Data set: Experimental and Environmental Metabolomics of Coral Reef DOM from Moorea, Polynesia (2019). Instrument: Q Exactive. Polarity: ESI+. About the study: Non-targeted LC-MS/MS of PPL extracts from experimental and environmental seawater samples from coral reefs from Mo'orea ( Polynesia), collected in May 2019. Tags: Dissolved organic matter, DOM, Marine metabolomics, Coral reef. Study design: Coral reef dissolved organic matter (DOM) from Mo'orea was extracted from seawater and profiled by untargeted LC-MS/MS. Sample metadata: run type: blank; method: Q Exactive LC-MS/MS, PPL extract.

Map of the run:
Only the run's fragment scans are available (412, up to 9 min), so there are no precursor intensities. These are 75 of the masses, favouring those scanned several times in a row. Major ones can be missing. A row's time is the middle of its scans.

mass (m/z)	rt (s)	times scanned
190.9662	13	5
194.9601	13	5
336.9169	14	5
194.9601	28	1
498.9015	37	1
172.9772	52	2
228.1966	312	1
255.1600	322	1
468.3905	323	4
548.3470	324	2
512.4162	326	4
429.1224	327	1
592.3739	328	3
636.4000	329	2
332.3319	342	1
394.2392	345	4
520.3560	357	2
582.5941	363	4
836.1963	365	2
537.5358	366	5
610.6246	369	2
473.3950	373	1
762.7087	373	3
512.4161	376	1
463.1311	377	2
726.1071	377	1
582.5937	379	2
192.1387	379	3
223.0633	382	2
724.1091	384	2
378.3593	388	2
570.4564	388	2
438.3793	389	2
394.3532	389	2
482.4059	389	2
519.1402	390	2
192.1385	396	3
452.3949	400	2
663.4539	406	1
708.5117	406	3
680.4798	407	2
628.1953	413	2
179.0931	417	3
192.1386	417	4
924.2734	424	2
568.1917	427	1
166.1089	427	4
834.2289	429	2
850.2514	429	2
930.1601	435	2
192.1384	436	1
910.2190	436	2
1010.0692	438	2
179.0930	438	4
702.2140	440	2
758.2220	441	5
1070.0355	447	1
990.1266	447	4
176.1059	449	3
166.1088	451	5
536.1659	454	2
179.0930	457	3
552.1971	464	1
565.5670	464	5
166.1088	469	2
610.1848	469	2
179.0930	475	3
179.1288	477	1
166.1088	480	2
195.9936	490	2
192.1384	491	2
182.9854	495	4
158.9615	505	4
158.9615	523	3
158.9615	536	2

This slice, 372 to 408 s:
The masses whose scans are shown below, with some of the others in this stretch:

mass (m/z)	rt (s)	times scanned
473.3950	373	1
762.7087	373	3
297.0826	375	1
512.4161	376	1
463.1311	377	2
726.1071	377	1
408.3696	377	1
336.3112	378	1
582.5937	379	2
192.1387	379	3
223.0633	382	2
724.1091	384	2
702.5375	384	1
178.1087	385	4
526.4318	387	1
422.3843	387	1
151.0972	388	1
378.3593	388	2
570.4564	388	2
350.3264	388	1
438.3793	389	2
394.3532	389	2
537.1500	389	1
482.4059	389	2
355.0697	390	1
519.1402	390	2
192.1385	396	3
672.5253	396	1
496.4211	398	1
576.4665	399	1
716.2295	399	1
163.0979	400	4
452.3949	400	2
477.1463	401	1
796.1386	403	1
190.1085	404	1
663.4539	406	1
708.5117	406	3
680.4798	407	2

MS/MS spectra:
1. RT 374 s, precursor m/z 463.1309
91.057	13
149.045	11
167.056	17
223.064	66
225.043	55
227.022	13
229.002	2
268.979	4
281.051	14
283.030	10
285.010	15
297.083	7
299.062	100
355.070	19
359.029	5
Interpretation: [M+H-2H2O]+ of C23H25F3N2O5S; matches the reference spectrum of CC1CN(c2ccc(OC(F)(F)F)cc2)CC(C)N1S(=O)(=O)c1cccc2c1CC(C(=O)O)C2.
Peak assignments:
  m/z 359.029 C17H9F2N2O3S+ (C6H13F lost)
  m/z 299.062 C16H9F2N2O2+ (C7H13FOS lost)
  m/z 281.051 C16H7F2N2O+ (C7H15FO2S lost)
  m/z 91.057 C4H11S+

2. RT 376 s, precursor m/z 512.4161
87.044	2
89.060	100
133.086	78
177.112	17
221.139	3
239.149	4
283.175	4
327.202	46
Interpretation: Likely formula C26H54O8 ([M+NH4]+, ion C26H58NO8+). Estimated probability 0.96.
Peak assignments:
  m/z 327.202 C14H31O8+ (C12H27N lost)
  m/z 283.175 C12H27O7+
  m/z 239.149 C10H23O6+
  m/z 177.112 C8H17O4+
  m/z 133.086 C6H13O3+
  m/z 89.060 C4H9O2+

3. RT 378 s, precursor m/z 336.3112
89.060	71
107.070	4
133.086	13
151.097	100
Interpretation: Triethylene Glycol Monododecyl Ether, CCCCCCCCCCCCOCCOCCOCCO or a close isomer (C18H38O4, [M+NH4]+). Estimated probability 0.93.
Structure candidates for C18H38O4 [M+NH4]+, most likely first:
  35% Triethylene Glycol Monododecyl Ether, CCCCCCCCCCCCOCCOCCOCCO
  6% 2-[2-[2-(10-methylundecoxy)ethoxy]ethoxy]ethanol, CC(C)CCCCCCCCCOCCOCCOCCO
  5% 2-[2-[2-(3-methylundecoxy)ethoxy]ethoxy]ethanol, CCCCCCCCC(C)CCOCCOCCOCCO
  4% 2-[2-[2-(9-methylundecoxy)ethoxy]ethoxy]ethanol, CCC(C)CCCCCCCCOCCOCCOCCO
  3% 2-[2-[2-(5-methylundecoxy)ethoxy]ethoxy]ethanol, CCCCCCC(C)CCCCOCCOCCOCCO
  47% not listed
Peak assignments:
  m/z 151.097 C6H15O4+ (C12H27N lost)

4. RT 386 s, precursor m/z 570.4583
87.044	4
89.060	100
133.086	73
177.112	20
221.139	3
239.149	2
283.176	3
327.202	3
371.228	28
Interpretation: Likely formula C29H60O9 ([M+NH4]+, ion C29H64NO9+). Estimated probability 0.96.
Structure candidates for C29H60O9 [M+NH4]+, most likely first:
  26% CCCCCCCCCCCC(C)OCCOCCOCCOCCOCCOCCOCCOCCO
  14% CCCCCCCCCCCCCOCCOCCOCCOCCOCCOCCOCCOCCO
  4% CCCCCCCCCCC(CC)OCCOCCOCCOCCOCCOCCOCCOCCO (in silico)
  3% CCCCCCC(CCCCCC)OCCOCCOCCOCCOCCOCCOCCOCCO (in silico)
  53% not listed
Peak assignments:
  m/z 371.228 C16H35O9+ (C13H29N lost)
  m/z 177.112 C8H17O4+
  m/z 133.086 C6H13O3+
  m/z 89.060 C4H9O2+
  m/z 87.044 C4H7O2+

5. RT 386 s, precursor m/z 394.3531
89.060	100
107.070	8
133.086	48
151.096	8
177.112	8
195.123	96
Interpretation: Likely formula C21H44O5 ([M+NH4]+, ion C21H48NO5+). Estimated probability 0.98.
Structure candidates for C21H44O5 [M+NH4]+, most likely first:
  13% 2-[2-[2-(2-tridecoxyethoxy)ethoxy]ethoxy]ethanol, CCCCCCCCCCCCCOCCOCCOCCOCCO
  6% 2-[2-[2-(2-tridecan-7-yloxyethoxy)ethoxy]ethoxy]ethanol, CCCCCCC(CCCCCC)OCCOCCOCCOCCO
  4% CCCCCCCCCCCC(C)OCCOCCOCCOCCO (in silico)
  77% not listed
Peak assignments:
  m/z 195.123 C8H19O5+ (C13H29N lost)
  m/z 151.096 C6H15O4+
  m/z 107.070 C4H11O3+

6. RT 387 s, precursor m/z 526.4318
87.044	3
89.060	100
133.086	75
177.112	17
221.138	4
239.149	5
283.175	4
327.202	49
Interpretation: Likely formula C27H56O8 ([M+NH4]+, ion C27H60NO8+). Estimated probability 0.99.
Structure candidates for C27H56O8 [M+NH4]+, most likely first:
  19% CCCCCCCCCCCCCOCCOCCOCCOCCOCCOCCOCCO
  10% CCCCCCCCCCCC(C)OCCOCCOCCOCCOCCOCCOCCO (in silico)
  71% not listed
Peak assignments:
  m/z 327.202 C14H31O8+ (C13H29N lost)
  m/z 283.175 C12H27O7+
  m/z 239.149 C10H23O6+

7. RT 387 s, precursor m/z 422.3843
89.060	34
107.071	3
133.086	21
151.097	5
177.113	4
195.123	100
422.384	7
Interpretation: Likely formula C23H48O5 ([M+NH4]+, ion C23H52NO5+). Estimated probability 0.93.
Structure candidates for C23H48O5 [M+NH4]+, most likely first:
  48% 2-[2-[2-(2-pentadecoxyethoxy)ethoxy]ethoxy]ethanol, CCCCCCCCCCCCCCCOCCOCCOCCOCCO
  52% not listed
Peak assignments:
  m/z 422.384 precursor
  m/z 195.123 C8H19O5+
  m/z 151.097 C6H15O4+

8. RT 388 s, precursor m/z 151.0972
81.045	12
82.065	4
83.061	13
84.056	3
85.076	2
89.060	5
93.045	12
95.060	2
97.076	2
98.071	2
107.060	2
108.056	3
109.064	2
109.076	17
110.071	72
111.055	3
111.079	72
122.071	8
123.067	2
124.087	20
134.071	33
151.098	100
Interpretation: Ion formula C7H11N4+; adduct and structure open. Estimated probability 0.99.
Peak assignments:
  m/z 151.098 precursor
  m/z 134.071 C7H8N3+ (NH3 lost)
  m/z 124.087 C6H10N3+ (HCN lost)
  m/z 122.071 C6H8N3+ (CH3N lost)
  m/z 110.071 C5H8N3+ (C2H3N lost)
  m/z 109.076 C6H9N2+ (CH2N2 lost)
  m/z 108.056 C5H6N3+ (C2H5N lost)
  m/z 93.045 C5H5N2+ (C2H6N2 lost)
  m/z 83.061 C4H7N2+ (C3H4N2 lost)
  m/z 82.065 C5H8N+ (C2H3N3 lost)
  m/z 81.045 C4H5N2+ (C3H6N2 lost)

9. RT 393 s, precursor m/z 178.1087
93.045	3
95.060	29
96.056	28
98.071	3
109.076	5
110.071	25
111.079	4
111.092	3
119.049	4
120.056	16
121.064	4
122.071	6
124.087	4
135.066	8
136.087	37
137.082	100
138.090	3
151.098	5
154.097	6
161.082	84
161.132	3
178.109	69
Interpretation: Ion formula C8H12N5+; adduct and structure open. Estimated probability 1.00.
Peak assignments:
  m/z 178.109 precursor
  m/z 161.082 C8H9N4+ (NH3 lost)
  m/z 151.098 C7H11N4+ (HCN lost)
  m/z 137.082 C6H9N4+ (C2H3N lost)
  m/z 136.087 C7H10N3+ (CH2N2 lost)
  m/z 135.066 C6H7N4+ (C2H5N lost)
  m/z 122.071 C6H8N3+ (C2H4N2 lost)
  m/z 120.056 C6H6N3+ (C2H6N2 lost)
  m/z 110.071 C5H8N3+ (C3H4N2 lost)
  m/z 109.076 C6H9N2+ (C2H3N3 lost)
  m/z 96.056 C4H6N3+ (C4H6N2 lost)
  m/z 95.060 C5H7N2+ (C3H5N3 lost)

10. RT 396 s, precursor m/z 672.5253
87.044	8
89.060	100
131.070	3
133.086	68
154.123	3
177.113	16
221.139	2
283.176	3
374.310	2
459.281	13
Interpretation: Likely formula C34H70O11 ([M+NH4]+, ion C34H74NO11+). Estimated probability 0.93.
Structure candidates for C34H70O11 [M+NH4]+, most likely first:
  28% CCCCCCCCCCCCCCOCCOCCOCCOCCOCCOCCOCCOCCOCCOCCO
  5% CCCCCCCCCCCCC(C)OCCOCCOCCOCCOCCOCCOCCOCCOCCOCCO (in silico)
  67% not listed
Peak assignments:
  m/z 459.281 C20H43O11+
  m/z 177.113 C8H17O4+
  m/z 133.086 C6H13O3+
  m/z 89.060 C4H9O2+
  m/z 87.044 C4H7O2+

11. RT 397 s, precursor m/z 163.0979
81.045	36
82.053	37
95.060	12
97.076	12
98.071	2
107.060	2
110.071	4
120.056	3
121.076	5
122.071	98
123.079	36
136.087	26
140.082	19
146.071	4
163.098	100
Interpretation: Ion formula C8H11N4+; adduct and structure open. Estimated probability 1.00.
Peak assignments:
  m/z 163.098 precursor
  m/z 146.071 C8H8N3+ (NH3 lost)
  m/z 136.087 C7H10N3+ (HCN lost)
  m/z 123.079 C6H9N3+•
  m/z 122.071 C6H8N3+ (C2H3N lost)
  m/z 121.076 C7H9N2+ (CH2N2 lost)
  m/z 110.071 C5H8N3+ (C3H3N lost)
  m/z 97.076 C5H9N2+ (C3H2N2 lost)
  m/z 95.060 C5H7N2+ (C3H4N2 lost)
  m/z 81.045 C4H5N2+ (C4H6N2 lost)

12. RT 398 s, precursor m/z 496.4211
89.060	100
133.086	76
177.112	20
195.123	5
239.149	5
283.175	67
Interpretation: Likely formula C26H54O7 ([M+NH4]+, ion C26H58NO7+). Estimated probability 0.92. Likely class: Organooxygen compounds.
Peak assignments:
  m/z 283.175 C12H27O7+
  m/z 239.149 C10H23O6+
  m/z 195.123 C8H19O5+

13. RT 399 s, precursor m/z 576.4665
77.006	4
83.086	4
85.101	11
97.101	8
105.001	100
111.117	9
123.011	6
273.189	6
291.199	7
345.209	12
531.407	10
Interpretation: Likely formula C32H62O5S ([M+NH4]+, ion C32H66NO5S+). Estimated probability 0.95. Likely class: Carboxylic acids and derivatives.
Peak assignments:
  m/z 531.407 C30H59O5S+ (C2H7N lost)
  m/z 291.199 C15H31O3S+
  m/z 273.189 C15H29O2S+
  m/z 123.011 C3H7O3S+
  m/z 111.117 C8H15+
  m/z 105.001 C3H5O2S+
  m/z 97.101 C7H13+
  m/z 85.101 C6H13+
  m/z 77.006 C2H5OS+

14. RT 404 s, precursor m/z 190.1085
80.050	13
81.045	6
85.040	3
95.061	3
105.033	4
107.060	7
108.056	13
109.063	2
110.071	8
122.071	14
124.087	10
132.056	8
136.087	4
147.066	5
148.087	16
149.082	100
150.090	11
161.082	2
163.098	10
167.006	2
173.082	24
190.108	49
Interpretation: Ion formula C9H12N5+; adduct and structure open. Estimated probability 0.99.
Peak assignments:
  m/z 190.108 precursor
  m/z 173.082 C9H9N4+ (NH3 lost)
  m/z 163.098 C8H11N4+ (HCN lost)
  m/z 150.090 C7H10N4+•
  m/z 149.082 C7H9N4+ (C2H3N lost)
  m/z 148.087 C8H10N3+ (CH2N2 lost)
  m/z 147.066 C7H7N4+ (C2H5N lost)
  m/z 136.087 C7H10N3+ (C2H2N2 lost)
  m/z 132.056 C7H6N3+ (C2H6N2 lost)
  m/z 124.087 C6H10N3+ (C3H2N2 lost)
  m/z 122.071 C6H8N3+ (C3H4N2 lost)
  m/z 110.071 C5H8N3+ (C4H4N2 lost)
  m/z 108.056 C5H6N3+ (C4H6N2 lost)
  m/z 107.060 C6H7N2+ (C3H5N3 lost)
  m/z 81.045 C4H5N2+ (C5H7N3 lost)
  m/z 80.050 C5H6N+ (C4H6N4 lost)

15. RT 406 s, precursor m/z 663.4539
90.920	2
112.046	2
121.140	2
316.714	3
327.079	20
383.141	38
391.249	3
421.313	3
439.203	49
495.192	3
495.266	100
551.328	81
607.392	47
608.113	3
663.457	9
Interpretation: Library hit: Tris(2,4-di-tert-butylphenyl)phosphate; C42H63O4P; [M+H]+; CC(C)(C)c1ccc(OP(=O)(Oc2ccc(C(C)(C)C)cc2C(C)(C)C)Oc2ccc(C(C)(C)C)cc2C(C)(C)C)c(C(C)(C)C)c1.
Peak assignments:
  m/z 663.457 precursor
  m/z 607.392 C38H56O4P+ (C4H8 lost)
  m/z 551.328 C34H48O4P+ (C8H16 lost)
  m/z 495.266 C30H40O4P+ (C12H24 lost)
  m/z 439.203 C26H32O4P+
  m/z 383.141 C22H24O4P+

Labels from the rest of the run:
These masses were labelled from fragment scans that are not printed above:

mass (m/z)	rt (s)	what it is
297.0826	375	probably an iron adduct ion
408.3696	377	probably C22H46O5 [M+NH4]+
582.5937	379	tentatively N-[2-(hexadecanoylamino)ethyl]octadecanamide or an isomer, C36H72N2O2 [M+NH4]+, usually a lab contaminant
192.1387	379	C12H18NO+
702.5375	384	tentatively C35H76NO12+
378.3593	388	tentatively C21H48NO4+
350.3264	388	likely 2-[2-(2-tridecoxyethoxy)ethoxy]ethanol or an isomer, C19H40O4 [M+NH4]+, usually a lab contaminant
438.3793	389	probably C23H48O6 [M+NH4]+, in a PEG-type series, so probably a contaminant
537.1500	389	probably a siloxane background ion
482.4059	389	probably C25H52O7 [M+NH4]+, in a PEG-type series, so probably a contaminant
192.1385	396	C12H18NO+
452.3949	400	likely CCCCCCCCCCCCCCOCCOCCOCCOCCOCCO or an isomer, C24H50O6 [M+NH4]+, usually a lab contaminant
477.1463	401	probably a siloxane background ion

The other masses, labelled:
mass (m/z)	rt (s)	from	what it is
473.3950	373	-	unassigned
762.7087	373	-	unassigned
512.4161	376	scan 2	probably C26H54O8 [M+NH4]+, in a PEG-type series, so probably a contaminant
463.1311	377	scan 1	putatively CC1CN(c2ccc(OC(F)(F)F)cc2)CC(C)N1S(=O)(=O)c1cccc2c1CC(C(=O)O)C2, C23H25F3N2O5S [M+H-2H2O]+
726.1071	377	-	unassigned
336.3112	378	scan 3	Triethylene Glycol Monododecyl Ether or an isomer, C18H38O4 [M+NH4]+, usually a lab contaminant
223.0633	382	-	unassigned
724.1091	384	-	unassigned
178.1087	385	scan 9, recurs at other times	C8H12N5+ (perhaps background, or a peak's tail)
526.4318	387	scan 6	probably C27H56O8 [M+NH4]+, in a PEG-type series, so probably a contaminant
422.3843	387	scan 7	probably C23H48O5 [M+NH4]+
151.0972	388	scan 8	C7H11N4+
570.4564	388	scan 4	probably C29H60O9 [M+NH4]+, in a PEG-type series, so probably a contaminant
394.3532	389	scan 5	probably C21H44O5 [M+NH4]+, in a PEG-type series, so probably a contaminant
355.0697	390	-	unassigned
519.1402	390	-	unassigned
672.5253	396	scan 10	probably C34H70O11 [M+NH4]+, in a PEG-type series, so probably a contaminant
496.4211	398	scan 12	probably C26H54O7 [M+NH4]+, in a PEG-type series, so probably a contaminant
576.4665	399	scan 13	probably C32H62O5S [M+NH4]+
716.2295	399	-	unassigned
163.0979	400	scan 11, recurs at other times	C8H11N4+ (perhaps background, or a peak's tail)
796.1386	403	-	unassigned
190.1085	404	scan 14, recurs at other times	C9H12N5+ (perhaps background, or a peak's tail)
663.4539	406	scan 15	putatively Tris(2,4-di-tert-butylphenyl)phosphate, C42H63O4P [M+H]+, usually a lab contaminant
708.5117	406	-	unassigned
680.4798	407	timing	probably [M+NH4]+ of the molecule that gives 663.4539 (putatively Tris(2,4-di-tert-butylphenyl)phosphate), usually a lab contaminant

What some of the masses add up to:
- At 406 s, 2 masses probably come from one molecule, putatively Tris(2,4-di-tert-butylphenyl)phosphate (C42H63O4P), usually a lab contaminant: 663.4539 [M+H]+ and 680.4798 [M+NH4]+.